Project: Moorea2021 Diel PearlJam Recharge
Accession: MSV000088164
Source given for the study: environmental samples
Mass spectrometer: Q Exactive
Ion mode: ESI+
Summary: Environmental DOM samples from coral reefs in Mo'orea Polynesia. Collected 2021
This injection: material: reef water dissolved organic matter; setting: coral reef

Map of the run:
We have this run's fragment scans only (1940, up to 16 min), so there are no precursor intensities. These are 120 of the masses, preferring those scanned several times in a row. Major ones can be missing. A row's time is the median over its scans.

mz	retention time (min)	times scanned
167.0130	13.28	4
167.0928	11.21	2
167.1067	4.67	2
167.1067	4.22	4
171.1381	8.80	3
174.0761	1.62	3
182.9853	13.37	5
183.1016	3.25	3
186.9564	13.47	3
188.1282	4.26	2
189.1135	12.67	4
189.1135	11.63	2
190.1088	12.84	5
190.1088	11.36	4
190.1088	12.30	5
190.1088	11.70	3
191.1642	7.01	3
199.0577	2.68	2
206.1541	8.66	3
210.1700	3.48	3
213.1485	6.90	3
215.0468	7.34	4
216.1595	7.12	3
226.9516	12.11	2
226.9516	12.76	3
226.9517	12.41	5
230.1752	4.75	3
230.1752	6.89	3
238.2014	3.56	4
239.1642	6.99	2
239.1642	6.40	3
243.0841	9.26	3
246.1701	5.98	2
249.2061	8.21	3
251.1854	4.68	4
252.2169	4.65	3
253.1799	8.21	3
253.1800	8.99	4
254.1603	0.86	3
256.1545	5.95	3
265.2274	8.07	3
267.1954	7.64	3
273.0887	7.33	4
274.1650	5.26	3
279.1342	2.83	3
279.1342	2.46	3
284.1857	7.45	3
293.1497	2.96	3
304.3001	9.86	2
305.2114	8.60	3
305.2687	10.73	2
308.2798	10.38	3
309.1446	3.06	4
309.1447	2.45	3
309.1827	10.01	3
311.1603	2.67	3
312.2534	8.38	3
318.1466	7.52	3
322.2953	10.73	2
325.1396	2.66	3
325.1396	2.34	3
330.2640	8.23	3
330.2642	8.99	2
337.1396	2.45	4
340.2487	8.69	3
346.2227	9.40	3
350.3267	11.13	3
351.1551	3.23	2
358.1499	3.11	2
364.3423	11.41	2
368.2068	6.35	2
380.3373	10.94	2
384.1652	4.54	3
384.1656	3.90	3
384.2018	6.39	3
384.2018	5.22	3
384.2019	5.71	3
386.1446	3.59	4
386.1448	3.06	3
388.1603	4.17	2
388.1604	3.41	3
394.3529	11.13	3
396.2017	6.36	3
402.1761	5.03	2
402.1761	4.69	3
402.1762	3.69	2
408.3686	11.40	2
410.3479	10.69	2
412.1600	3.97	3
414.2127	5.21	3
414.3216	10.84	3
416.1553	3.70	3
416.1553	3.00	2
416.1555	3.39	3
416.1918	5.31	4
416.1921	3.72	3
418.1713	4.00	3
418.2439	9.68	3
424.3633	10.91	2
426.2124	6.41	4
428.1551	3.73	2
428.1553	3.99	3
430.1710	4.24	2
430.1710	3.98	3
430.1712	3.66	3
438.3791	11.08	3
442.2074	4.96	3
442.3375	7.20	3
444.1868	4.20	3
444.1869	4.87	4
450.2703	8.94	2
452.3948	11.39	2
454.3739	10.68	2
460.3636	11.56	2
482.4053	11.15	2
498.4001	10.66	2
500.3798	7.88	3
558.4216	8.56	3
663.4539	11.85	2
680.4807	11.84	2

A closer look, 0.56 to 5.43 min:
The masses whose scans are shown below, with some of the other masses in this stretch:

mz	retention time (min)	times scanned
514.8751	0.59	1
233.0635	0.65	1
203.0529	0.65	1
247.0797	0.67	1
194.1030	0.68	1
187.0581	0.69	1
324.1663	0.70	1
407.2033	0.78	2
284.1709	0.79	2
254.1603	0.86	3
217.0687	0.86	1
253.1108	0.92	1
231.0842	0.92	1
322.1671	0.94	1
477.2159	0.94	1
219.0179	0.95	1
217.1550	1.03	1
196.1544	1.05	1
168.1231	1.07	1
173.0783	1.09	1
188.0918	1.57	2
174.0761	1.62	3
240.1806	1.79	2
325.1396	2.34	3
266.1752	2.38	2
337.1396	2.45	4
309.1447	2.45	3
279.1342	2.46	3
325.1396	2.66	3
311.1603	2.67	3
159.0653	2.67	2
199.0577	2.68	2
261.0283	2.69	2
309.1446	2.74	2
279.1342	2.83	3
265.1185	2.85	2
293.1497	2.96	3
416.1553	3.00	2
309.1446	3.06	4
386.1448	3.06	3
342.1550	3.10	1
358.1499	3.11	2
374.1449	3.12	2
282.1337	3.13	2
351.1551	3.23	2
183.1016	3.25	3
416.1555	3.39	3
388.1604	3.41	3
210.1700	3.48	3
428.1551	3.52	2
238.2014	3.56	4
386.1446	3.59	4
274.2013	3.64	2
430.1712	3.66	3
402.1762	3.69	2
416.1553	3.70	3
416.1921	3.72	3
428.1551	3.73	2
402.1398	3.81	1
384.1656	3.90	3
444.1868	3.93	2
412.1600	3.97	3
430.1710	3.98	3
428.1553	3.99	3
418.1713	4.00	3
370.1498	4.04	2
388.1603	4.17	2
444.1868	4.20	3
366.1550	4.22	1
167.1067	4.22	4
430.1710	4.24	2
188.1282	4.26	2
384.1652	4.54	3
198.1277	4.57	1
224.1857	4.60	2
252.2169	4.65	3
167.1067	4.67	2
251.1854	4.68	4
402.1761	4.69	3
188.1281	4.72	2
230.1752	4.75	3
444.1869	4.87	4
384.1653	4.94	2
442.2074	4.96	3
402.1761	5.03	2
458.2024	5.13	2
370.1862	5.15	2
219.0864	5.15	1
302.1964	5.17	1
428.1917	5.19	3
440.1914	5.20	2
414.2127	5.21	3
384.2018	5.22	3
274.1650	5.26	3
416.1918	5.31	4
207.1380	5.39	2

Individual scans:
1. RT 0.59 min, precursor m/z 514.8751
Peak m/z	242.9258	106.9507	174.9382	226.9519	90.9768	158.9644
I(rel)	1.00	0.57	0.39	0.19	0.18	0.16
Reads as inorganic or metal-containing ion. Confidence 0.80.

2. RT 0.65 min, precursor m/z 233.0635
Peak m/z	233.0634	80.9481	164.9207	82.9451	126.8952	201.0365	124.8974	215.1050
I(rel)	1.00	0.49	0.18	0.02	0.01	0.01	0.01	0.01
Tentative composition C7H14NaO7+. This scan alone may not settle the call.

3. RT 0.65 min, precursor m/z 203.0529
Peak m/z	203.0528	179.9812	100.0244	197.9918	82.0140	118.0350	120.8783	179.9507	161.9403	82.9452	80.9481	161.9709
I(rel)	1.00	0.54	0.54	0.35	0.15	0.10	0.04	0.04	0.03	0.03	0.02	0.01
Tentative composition C6H12NaO6+. This scan alone may not settle the call. Some main peaks are unassigned, so the spectrum may be mixed.

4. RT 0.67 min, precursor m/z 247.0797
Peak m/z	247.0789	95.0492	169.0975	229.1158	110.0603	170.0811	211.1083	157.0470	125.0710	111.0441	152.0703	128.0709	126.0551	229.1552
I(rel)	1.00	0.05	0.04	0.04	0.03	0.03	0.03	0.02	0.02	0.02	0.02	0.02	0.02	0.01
Tentative composition C8H16NaO7+. This scan alone may not settle the call.

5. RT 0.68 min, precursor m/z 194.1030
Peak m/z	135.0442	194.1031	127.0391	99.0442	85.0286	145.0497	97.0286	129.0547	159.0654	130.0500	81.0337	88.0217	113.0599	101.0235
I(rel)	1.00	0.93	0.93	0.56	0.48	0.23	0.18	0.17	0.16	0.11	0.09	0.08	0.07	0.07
Ion C7H16NO5+, likely [M+NH4]+ of C7H12O5; structure open. Confidence 0.96.
Fragment ions: 81.0337: C5H5O+; 85.0286: C4H5O2+; 97.0286: C5H5O2+; 99.0442: C5H7O2+; 101.0235: C4H5O3+; 113.0599: C6H9O2+; 127.0391: C6H7O3+; 129.0547: C6H9O3+; 145.0497: C6H9O4+; 159.0654: C7H11O4+ loss of H2O + NH3; 194.1031: precursor

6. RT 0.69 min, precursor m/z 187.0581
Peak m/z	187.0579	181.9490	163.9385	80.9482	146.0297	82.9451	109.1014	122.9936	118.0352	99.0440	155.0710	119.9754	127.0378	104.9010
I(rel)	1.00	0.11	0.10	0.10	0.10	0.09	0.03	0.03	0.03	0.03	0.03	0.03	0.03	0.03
Tentative composition C6H12NaO5+. The call may need more than this one scan.

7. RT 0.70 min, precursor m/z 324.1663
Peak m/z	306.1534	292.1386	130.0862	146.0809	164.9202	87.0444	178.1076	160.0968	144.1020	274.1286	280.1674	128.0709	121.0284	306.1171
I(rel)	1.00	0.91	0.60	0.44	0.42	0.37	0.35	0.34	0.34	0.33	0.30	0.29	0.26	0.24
Ion C13H26NO8+, likely [M+H]+ of C13H25NO8; structure open. Confidence 0.93.
Fragment ions: 87.0444: C4H7O2+; 121.0284: C7H5O2+; 128.0709: C6H10NO2+; 130.0862: C6H12NO2+; 144.1020: C7H14NO2+; 146.0809: C6H12NO3+; 160.0968: C7H14NO3+; 178.1076: C7H16NO4+; 274.1286: C12H20NO6+; 292.1386: C12H22NO7+ loss of CH4O

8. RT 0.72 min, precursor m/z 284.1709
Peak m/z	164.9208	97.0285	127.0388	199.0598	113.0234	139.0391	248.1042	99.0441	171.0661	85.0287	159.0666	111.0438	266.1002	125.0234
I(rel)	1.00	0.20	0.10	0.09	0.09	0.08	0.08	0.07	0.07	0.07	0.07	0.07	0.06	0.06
Not annotated.

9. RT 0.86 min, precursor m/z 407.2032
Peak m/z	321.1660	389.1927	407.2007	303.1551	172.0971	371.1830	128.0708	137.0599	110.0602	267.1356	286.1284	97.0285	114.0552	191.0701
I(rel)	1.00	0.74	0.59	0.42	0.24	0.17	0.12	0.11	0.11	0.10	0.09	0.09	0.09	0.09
Tentative composition C17H31N2O9+. This scan alone may not settle the call. Confidence 0.68.
Fragment ions: 97.0285: C5H5O2+; 110.0602: C6H8NO+; 114.0552: C5H8NO2+; 128.0708: C6H10NO2+; 137.0599: C8H9O2+; 172.0971: C8H14NO3+; 191.0701: C11H11O3+; 286.1284: C13H20NO6+; 303.1551: C13H23N2O6+; 321.1660: C13H25N2O7+ loss of C4H6O2; 371.1830: C17H27N2O7+ loss of 2 H2O; 389.1927: C17H29N2O8+ loss of H2O; 407.2007: precursor

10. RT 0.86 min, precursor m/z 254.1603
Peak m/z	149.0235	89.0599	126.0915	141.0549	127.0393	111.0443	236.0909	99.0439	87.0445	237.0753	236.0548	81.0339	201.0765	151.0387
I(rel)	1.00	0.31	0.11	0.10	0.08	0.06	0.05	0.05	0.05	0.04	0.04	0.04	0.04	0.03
By mass alone: 89.0599 C4H9O2+.

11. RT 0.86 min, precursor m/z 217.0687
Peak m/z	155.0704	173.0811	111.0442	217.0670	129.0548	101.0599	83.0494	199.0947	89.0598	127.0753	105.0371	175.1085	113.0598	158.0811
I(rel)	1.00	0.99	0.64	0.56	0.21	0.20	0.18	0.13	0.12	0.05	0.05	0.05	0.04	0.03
By mass alone: 127.0753 C7H11O2+, 101.0599 C5H9O2+, 89.0598 C4H9O2+.

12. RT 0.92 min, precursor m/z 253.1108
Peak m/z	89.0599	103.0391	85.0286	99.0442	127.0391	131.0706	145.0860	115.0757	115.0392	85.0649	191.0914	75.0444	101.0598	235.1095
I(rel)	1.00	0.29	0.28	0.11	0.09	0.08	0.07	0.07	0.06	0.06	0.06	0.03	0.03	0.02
By mass alone: 145.0860 C7H13O3+, 131.0706 C6H11O3+, 115.0757 C6H11O2+, 103.0391 C4H7O3+, 89.0599 C4H9O2+, 85.0649 C5H9O+. Tentative formulas, best first: C10H21O5S+, score 0.49.

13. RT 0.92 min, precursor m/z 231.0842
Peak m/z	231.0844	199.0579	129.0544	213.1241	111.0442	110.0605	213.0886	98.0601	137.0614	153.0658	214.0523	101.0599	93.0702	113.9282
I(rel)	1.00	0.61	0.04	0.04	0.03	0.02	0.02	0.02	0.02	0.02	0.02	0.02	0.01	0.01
Tentative composition C8H16NaO6+. Confidence 0.54.
Fragment ions: 111.0442: C6H7O2+; 129.0544: C6H9O3+; 199.0579: C7H12NaO5+ loss of CH4O; 231.0844: precursor

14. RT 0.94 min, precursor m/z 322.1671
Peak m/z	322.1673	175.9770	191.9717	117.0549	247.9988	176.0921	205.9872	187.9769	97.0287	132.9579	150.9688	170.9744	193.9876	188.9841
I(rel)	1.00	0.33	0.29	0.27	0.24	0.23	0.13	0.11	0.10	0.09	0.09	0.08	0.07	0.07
By mass alone: 117.0549 C5H9O3+, 97.0287 C5H5O2+.

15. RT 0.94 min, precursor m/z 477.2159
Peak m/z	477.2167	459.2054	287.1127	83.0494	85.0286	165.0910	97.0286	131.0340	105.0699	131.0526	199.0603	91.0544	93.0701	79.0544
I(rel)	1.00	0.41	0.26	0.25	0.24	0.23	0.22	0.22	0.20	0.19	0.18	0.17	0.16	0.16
Precursor loses H2O to 459.2054. By mass alone: 131.0340 C5H7O4+, 105.0699 C8H9+, 97.0286 C5H5O2+, 93.0701 C7H9+, 91.0544 C7H7+, 85.0286 C4H5O2+, 83.0494 C5H7O+, 79.0544 C6H7+. Tentative formulas, best first: C22H37O9S+, score 0.46.

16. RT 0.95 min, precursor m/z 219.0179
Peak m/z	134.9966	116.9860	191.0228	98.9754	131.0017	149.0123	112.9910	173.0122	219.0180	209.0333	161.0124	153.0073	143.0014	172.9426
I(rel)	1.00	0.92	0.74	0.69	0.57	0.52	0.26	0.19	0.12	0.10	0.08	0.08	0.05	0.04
Reads as calcium adduct ion (CaC6H11O6+). Confidence 0.94.

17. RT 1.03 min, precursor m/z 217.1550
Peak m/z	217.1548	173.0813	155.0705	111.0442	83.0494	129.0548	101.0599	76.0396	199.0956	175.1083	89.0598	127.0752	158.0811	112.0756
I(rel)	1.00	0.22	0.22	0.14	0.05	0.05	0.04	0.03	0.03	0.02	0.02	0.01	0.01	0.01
Tentative composition C10H21N2O3+. The call may need more than this one scan.

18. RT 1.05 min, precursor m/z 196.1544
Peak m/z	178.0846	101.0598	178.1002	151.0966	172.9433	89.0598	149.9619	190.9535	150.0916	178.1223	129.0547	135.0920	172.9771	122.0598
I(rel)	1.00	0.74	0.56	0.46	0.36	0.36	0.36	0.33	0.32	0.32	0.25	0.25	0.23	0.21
Tentative composition C8H22NO4+. This scan alone may not settle the call.

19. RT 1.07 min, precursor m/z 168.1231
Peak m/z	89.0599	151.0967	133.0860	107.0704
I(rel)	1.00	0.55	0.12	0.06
Likely Triethylene glycol, OCCOCCOCCO (C6H14O4, [M+NH4]+). Confidence 0.81.
Possible structures for C6H14O4 [M+NH4]+ (probability): Triethylene glycol, OCCOCCOCCO 0.81; none of these 0.19
Fragment ions: 89.0599: C4H9O2+ from *CCOCCO; 107.0704: C4H11O3+ from *OCCOCCO; 133.0860: C6H13O3+ loss of H2O + NH3; 151.0967: C6H15O4+ loss of NH3

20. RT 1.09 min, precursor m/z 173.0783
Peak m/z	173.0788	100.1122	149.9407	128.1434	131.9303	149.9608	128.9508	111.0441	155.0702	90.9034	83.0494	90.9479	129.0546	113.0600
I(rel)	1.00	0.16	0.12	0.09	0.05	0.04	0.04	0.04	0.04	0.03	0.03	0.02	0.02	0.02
Appears at about the same time as scan 19, and together they fit one molecule, C6H14O4, as [M+NH4]+ there and [M+Na]+ here. The ion is then C6H14NaO4+.

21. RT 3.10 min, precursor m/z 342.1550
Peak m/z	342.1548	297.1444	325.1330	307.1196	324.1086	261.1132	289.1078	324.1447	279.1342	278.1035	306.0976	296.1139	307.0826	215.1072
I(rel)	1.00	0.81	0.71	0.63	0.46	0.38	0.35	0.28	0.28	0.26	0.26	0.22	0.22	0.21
Tentative composition C16H24NO7+. Another ion of the same compound would help confirm this. Confidence 0.51.
Fragment ions: 215.1072: C14H15O2+; 261.1132: C15H17O4+; 278.1035: C14H16NO5+; 289.1078: C16H17O5+ loss of 2 H2O + NH3; 296.1139: C14H18NO6+ loss of C2H6O; 324.1447: C16H22NO6+ loss of H2O; 342.1548: precursor

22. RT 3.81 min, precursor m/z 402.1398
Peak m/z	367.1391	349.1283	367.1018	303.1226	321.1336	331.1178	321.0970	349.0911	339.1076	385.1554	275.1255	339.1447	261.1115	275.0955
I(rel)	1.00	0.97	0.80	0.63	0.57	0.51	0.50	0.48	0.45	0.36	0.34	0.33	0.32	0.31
Ion C17H24NO10+, likely [M+NH4]+ of C17H20O10; structure open. Confidence 0.94.
Fragment ions: 261.1115: C15H17O4+; 321.0970: C16H17O7+; 339.1076: C16H19O8+ loss of CH5NO2; 349.0911: C17H17O8+ loss of 2 H2O + NH3; 367.1018: C17H19O9+ loss of H2O + NH3

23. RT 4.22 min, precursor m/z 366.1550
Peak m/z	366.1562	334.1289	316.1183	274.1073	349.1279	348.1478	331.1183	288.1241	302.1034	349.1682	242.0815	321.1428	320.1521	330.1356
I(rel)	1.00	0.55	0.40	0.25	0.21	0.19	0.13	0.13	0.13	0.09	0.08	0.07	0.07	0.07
Ion C18H24NO7+, likely [M+H]+ of C18H23NO7; structure open. Confidence 0.87.
Fragment ions: 274.1073: C15H16NO4+ loss of C3H8O3; 288.1241: C16H18NO4+ loss of C2H6O3; 302.1034: C16H16NO5+; 316.1183: C17H18NO5+; 331.1183: C18H19O6+ loss of H2O + NH3; 334.1289: C17H20NO6+ loss of CH4O; 349.1279: C18H21O7+ loss of NH3; 366.1562: precursor

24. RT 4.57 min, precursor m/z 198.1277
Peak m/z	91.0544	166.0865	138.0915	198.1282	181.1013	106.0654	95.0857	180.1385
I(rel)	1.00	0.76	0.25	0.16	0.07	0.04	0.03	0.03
Composition C14H16N+; not identified further.

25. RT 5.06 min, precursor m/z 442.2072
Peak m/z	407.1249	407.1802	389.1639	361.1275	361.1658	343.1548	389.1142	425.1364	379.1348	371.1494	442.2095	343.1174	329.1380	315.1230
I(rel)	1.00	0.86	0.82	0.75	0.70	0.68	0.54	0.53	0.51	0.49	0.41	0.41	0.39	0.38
Ion C21H32NO9+, likely [M+NH4]+ of C21H28O9; structure open. Confidence 0.89.
Fragment ions: 315.1230: C18H19O5+; 329.1380: C19H21O5+; 343.1174: C19H19O6+; 343.1548: C20H23O5+; 361.1275: C19H21O7+; 361.1658: C20H25O6+; 371.1494: C21H23O6+; 442.2095: precursor

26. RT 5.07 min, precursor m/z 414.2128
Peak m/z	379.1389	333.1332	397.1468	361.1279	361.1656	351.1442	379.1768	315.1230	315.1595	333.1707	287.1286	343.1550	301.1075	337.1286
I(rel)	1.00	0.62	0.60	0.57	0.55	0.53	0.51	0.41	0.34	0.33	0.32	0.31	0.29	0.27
Ion C20H32NO8+, likely [M+NH4]+ of C20H28O8; structure open. Confidence 0.98.
Fragment ions: 287.1286: C17H19O4+; 301.1075: C17H17O5+; 315.1230: C18H19O5+; 315.1595: C19H23O4+; 333.1332: C18H21O6+; 333.1707: C19H25O5+; 337.1286: C17H21O7+; 343.1550: C20H23O5+; 351.1442: C18H23O7+; 361.1656: C20H25O6+ loss of 2 H2O + NH3; 379.1768: C20H27O7+ loss of H2O + NH3

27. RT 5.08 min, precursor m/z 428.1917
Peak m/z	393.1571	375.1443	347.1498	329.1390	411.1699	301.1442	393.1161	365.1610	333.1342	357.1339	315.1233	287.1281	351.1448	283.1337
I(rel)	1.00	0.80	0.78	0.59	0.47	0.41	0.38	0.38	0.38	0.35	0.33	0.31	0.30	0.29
Ion C20H30NO9+, likely [M+NH4]+ of C20H26O9; structure open. Confidence 0.98.
Fragment ions: 283.1337: C18H19O3+; 287.1281: C17H19O4+; 301.1442: C18H21O4+; 315.1233: C18H19O5+; 329.1390: C19H21O5+; 333.1342: C18H21O6+; 347.1498: C19H23O6+; 351.1448: C18H23O7+ loss of C2H7NO2; 357.1339: C20H21O6+; 365.1610: C19H25O7+ loss of CH5NO2; 375.1443: C20H23O7+ loss of 2 H2O + NH3

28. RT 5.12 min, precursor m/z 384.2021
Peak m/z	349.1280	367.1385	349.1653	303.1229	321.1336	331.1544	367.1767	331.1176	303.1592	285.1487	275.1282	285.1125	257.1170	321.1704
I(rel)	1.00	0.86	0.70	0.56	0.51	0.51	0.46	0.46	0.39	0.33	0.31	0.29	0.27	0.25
Precursor loses NH3 to 367.1767, H2O + NH3 to 349.1653.

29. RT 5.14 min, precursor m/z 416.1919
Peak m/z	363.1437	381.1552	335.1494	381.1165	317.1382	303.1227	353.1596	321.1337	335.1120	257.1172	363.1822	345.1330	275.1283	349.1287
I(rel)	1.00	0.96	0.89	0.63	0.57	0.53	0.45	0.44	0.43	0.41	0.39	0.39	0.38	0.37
Ion C19H30NO9+, likely [M+NH4]+ of C19H26O9; structure open. Confidence 0.90.
Fragment ions: 257.1172: C16H17O3+; 275.1283: C16H19O4+; 303.1227: C17H19O5+; 317.1382: C18H21O5+; 321.1337: C17H21O6+; 335.1120: C17H19O7+; 335.1494: C18H23O6+; 345.1330: C19H21O6+; 349.1287: C18H21O7+; 353.1596: C18H25O7+ loss of CH5NO2; 363.1437: C19H23O7+ loss of 2 H2O + NH3; 381.1552: C19H25O8+ loss of H2O + NH3

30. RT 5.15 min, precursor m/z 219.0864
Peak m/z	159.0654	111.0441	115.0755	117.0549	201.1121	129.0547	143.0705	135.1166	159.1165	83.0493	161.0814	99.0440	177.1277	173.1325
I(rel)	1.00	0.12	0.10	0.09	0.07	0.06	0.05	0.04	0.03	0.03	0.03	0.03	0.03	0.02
Ion C9H15O6+, likely [M+H]+ of C9H14O6; structure open. Confidence 0.79.
Possible structures for C9H14O6 [M+H]+ (probability): triacetin, CC(=O)OCC(COC(C)=O)OC(C)=O 0.20; none of these 0.80
Fragment ions: 111.0441: C6H7O2+; 115.0755: C6H11O2+; 117.0549: C5H9O3+; 129.0547: C6H9O3+ loss of C3H6O3; 143.0705: C7H11O3+ loss of C2H4O3; 159.0654: C7H11O4+ loss of C2H4O2

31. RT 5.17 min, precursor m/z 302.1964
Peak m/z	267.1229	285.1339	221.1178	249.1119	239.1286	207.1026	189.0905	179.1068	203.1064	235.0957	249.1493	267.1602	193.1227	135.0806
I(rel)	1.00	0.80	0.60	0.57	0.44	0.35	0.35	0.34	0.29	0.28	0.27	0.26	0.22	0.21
Ion C15H28NO5+, likely [M+NH4]+ of C15H24O5; structure open. Confidence 0.92.
Fragment ions: 135.0806: C9H11O+; 189.0905: C12H13O2+; 193.1227: C12H17O2+; 203.1064: C13H15O2+; 207.1026: C12H15O3+; 221.1178: C13H17O3+; 239.1286: C13H19O4+; 249.1493: C15H21O3+ loss of 2 H2O + NH3; 267.1602: C15H23O4+ loss of H2O + NH3

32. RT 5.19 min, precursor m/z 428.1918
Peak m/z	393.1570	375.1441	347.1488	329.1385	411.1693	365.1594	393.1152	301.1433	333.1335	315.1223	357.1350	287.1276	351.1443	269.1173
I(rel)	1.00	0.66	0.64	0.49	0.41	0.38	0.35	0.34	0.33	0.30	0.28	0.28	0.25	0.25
Ion C20H30NO9+, likely [M+NH4]+ of C20H26O9; structure open. Confidence 0.98.
Fragment ions: 269.1173: C17H17O3+; 287.1276: C17H19O4+; 301.1433: C18H21O4+; 315.1223: C18H19O5+; 329.1385: C19H21O5+; 333.1335: C18H21O6+; 347.1488: C19H23O6+; 351.1443: C18H23O7+ loss of C2H7NO2; 365.1594: C19H25O7+ loss of CH5NO2; 375.1441: C20H23O7+ loss of 2 H2O + NH3

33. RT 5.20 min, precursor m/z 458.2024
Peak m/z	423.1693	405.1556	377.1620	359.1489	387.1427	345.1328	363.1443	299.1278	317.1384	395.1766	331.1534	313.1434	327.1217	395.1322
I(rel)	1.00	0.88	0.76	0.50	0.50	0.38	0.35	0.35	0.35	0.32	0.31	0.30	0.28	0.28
Ion C21H32NO10+, likely [M+NH4]+ of C21H28O10; structure open. Confidence 0.94.
Fragment ions: 299.1278: C18H19O4+; 313.1434: C19H21O4+; 317.1384: C18H21O5+; 331.1534: C19H23O5+; 345.1328: C19H21O6+; 359.1489: C20H23O6+; 363.1443: C19H23O7+; 405.1556: C21H25O8+ loss of 2 H2O + NH3

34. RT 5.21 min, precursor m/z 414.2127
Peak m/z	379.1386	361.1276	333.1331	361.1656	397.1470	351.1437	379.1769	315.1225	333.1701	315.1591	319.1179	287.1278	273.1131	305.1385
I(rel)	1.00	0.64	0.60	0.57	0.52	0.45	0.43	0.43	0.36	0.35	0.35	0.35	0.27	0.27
Ion C20H32NO8+, likely [M+NH4]+ of C20H28O8; structure open. Confidence 0.98.
Fragment ions: 287.1278: C17H19O4+; 305.1385: C17H21O5+; 315.1225: C18H19O5+; 315.1591: C19H23O4+; 319.1179: C17H19O6+; 333.1331: C18H21O6+; 333.1701: C19H25O5+; 351.1437: C18H23O7+; 361.1656: C20H25O6+ loss of 2 H2O + NH3; 379.1769: C20H27O7+ loss of H2O + NH3

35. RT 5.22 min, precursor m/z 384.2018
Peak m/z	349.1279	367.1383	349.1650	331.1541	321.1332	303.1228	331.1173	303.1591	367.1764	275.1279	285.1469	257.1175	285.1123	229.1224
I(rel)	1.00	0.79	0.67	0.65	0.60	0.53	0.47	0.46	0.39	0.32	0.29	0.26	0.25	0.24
Ion C19H30NO7+, likely [M+NH4]+ of C19H26O7; structure open. Confidence 0.99.
Fragment ions: 257.1175: C16H17O3+; 275.1279: C16H19O4+; 285.1123: C17H17O4+; 303.1228: C17H19O5+; 303.1591: C18H23O4+; 321.1332: C17H21O6+; 331.1541: C19H23O5+ loss of 2 H2O + NH3; 349.1650: C19H25O6+ loss of H2O + NH3; 367.1764: C19H27O7+ loss of NH3

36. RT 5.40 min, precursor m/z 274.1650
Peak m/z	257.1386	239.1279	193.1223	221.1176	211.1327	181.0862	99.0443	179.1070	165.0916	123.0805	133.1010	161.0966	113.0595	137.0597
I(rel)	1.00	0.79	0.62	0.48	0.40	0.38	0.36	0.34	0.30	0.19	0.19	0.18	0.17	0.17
Ion C13H24NO5+, likely [M+NH4]+ of C13H20O5; structure open. This scan alone may not settle the call. Confidence 0.91.
Fragment ions: 99.0443: C5H7O2+; 113.0595: C6H9O2+; 123.0805: C8H11O+; 133.1010: C10H13+; 137.0597: C8H9O2+; 161.0966: C11H13O+; 165.0916: C10H13O2+; 179.1070: C11H15O2+; 181.0862: C10H13O3+; 193.1223: C12H17O2+; 211.1327: C12H19O3+ loss of CH5NO2; 221.1176: C13H17O3+ loss of 2 H2O + NH3; 239.1279: C13H19O4+ loss of H2O + NH3; 257.1386: C13H21O5+ loss of NH3

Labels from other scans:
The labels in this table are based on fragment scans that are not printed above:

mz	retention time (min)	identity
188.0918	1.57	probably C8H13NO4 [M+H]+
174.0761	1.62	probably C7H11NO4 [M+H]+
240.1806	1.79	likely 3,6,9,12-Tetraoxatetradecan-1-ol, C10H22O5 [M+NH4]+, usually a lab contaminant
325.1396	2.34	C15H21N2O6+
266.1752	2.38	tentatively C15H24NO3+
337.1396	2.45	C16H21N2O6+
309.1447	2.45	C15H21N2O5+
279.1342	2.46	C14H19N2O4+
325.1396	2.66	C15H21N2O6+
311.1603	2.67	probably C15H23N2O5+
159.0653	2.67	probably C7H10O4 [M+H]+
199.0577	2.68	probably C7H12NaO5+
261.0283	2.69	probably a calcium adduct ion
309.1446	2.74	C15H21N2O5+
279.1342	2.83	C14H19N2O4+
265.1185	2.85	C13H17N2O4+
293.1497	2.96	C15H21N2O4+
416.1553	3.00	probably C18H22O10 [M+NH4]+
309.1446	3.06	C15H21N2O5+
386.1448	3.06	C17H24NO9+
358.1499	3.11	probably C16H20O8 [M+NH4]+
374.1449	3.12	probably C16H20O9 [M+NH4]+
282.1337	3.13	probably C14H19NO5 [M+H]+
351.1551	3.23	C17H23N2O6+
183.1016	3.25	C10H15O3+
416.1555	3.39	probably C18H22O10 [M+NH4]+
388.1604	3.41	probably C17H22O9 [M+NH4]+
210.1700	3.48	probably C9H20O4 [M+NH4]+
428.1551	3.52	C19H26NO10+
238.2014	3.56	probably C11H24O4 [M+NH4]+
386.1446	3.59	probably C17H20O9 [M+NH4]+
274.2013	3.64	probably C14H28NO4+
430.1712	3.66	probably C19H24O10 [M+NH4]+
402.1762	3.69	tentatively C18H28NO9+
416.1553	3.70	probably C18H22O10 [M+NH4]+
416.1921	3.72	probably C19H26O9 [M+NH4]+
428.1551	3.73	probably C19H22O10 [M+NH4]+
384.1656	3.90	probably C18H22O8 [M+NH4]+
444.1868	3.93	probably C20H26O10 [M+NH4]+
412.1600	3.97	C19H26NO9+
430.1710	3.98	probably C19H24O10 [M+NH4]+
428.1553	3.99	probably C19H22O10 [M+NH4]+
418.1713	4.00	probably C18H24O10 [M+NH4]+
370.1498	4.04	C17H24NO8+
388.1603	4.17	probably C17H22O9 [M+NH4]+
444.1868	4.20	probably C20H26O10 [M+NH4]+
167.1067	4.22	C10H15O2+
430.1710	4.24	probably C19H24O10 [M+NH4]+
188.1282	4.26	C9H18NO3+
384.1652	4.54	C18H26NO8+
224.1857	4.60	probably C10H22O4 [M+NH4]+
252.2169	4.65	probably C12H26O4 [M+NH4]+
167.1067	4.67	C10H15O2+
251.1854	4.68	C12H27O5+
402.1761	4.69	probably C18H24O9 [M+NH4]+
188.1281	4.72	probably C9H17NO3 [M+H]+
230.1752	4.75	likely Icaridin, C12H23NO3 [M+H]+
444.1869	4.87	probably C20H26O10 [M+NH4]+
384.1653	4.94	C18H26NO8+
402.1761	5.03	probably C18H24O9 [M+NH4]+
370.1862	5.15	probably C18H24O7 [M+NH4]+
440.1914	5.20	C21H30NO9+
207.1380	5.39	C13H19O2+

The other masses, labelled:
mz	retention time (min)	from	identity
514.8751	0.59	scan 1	probably an inorganic or metal-containing ion
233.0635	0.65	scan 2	tentatively C7H14NaO7+
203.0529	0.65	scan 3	tentatively C6H12NaO6+ (the spectrum may be mixed)
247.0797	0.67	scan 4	tentatively C8H16NaO7+
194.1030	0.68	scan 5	probably C7H12O5 [M+NH4]+
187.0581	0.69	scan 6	tentatively C6H12NaO5+
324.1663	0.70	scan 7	probably C13H25NO8 [M+H]+
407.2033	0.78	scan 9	tentatively C17H31N2O9+
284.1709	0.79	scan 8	unlabelled
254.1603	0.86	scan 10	unlabelled
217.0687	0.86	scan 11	unlabelled
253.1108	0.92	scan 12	unlabelled
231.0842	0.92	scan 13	tentatively C8H16NaO6+
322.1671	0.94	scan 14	unlabelled
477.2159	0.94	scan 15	unlabelled
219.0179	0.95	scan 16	probably a calcium adduct ion
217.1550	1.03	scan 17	tentatively C10H21N2O3+
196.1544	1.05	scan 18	tentatively C8H22NO4+
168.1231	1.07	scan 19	likely Triethylene glycol, C6H14O4 [M+NH4]+, usually a lab contaminant
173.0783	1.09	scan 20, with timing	probably [M+Na]+ of the molecule that gives 168.1231 (likely Triethylene glycol), usually a lab contaminant
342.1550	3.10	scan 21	tentatively C16H24NO7+
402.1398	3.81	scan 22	probably C17H20O10 [M+NH4]+
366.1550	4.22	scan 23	probably C18H23NO7 [M+H]+
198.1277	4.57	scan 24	probably C14H16N+
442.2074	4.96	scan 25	probably C21H28O9 [M+NH4]+
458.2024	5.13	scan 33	probably C21H28O10 [M+NH4]+
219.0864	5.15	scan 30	probably C9H14O6 [M+H]+
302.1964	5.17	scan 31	probably C15H24O5 [M+NH4]+
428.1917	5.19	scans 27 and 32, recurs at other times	probably C20H26O9 [M+NH4]+ (perhaps background, or a peak's tail)
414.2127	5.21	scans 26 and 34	probably C20H28O8 [M+NH4]+
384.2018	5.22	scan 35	probably C19H26O7 [M+NH4]+
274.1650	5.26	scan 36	probably C13H20O5 [M+NH4]+
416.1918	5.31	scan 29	probably C19H26O9 [M+NH4]+

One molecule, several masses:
- At 1.07 min, 2 masses probably come from one molecule, likely Triethylene glycol (C6H14O4), usually a lab contaminant: 168.1231 [M+NH4]+ and 173.0783 [M+Na]+.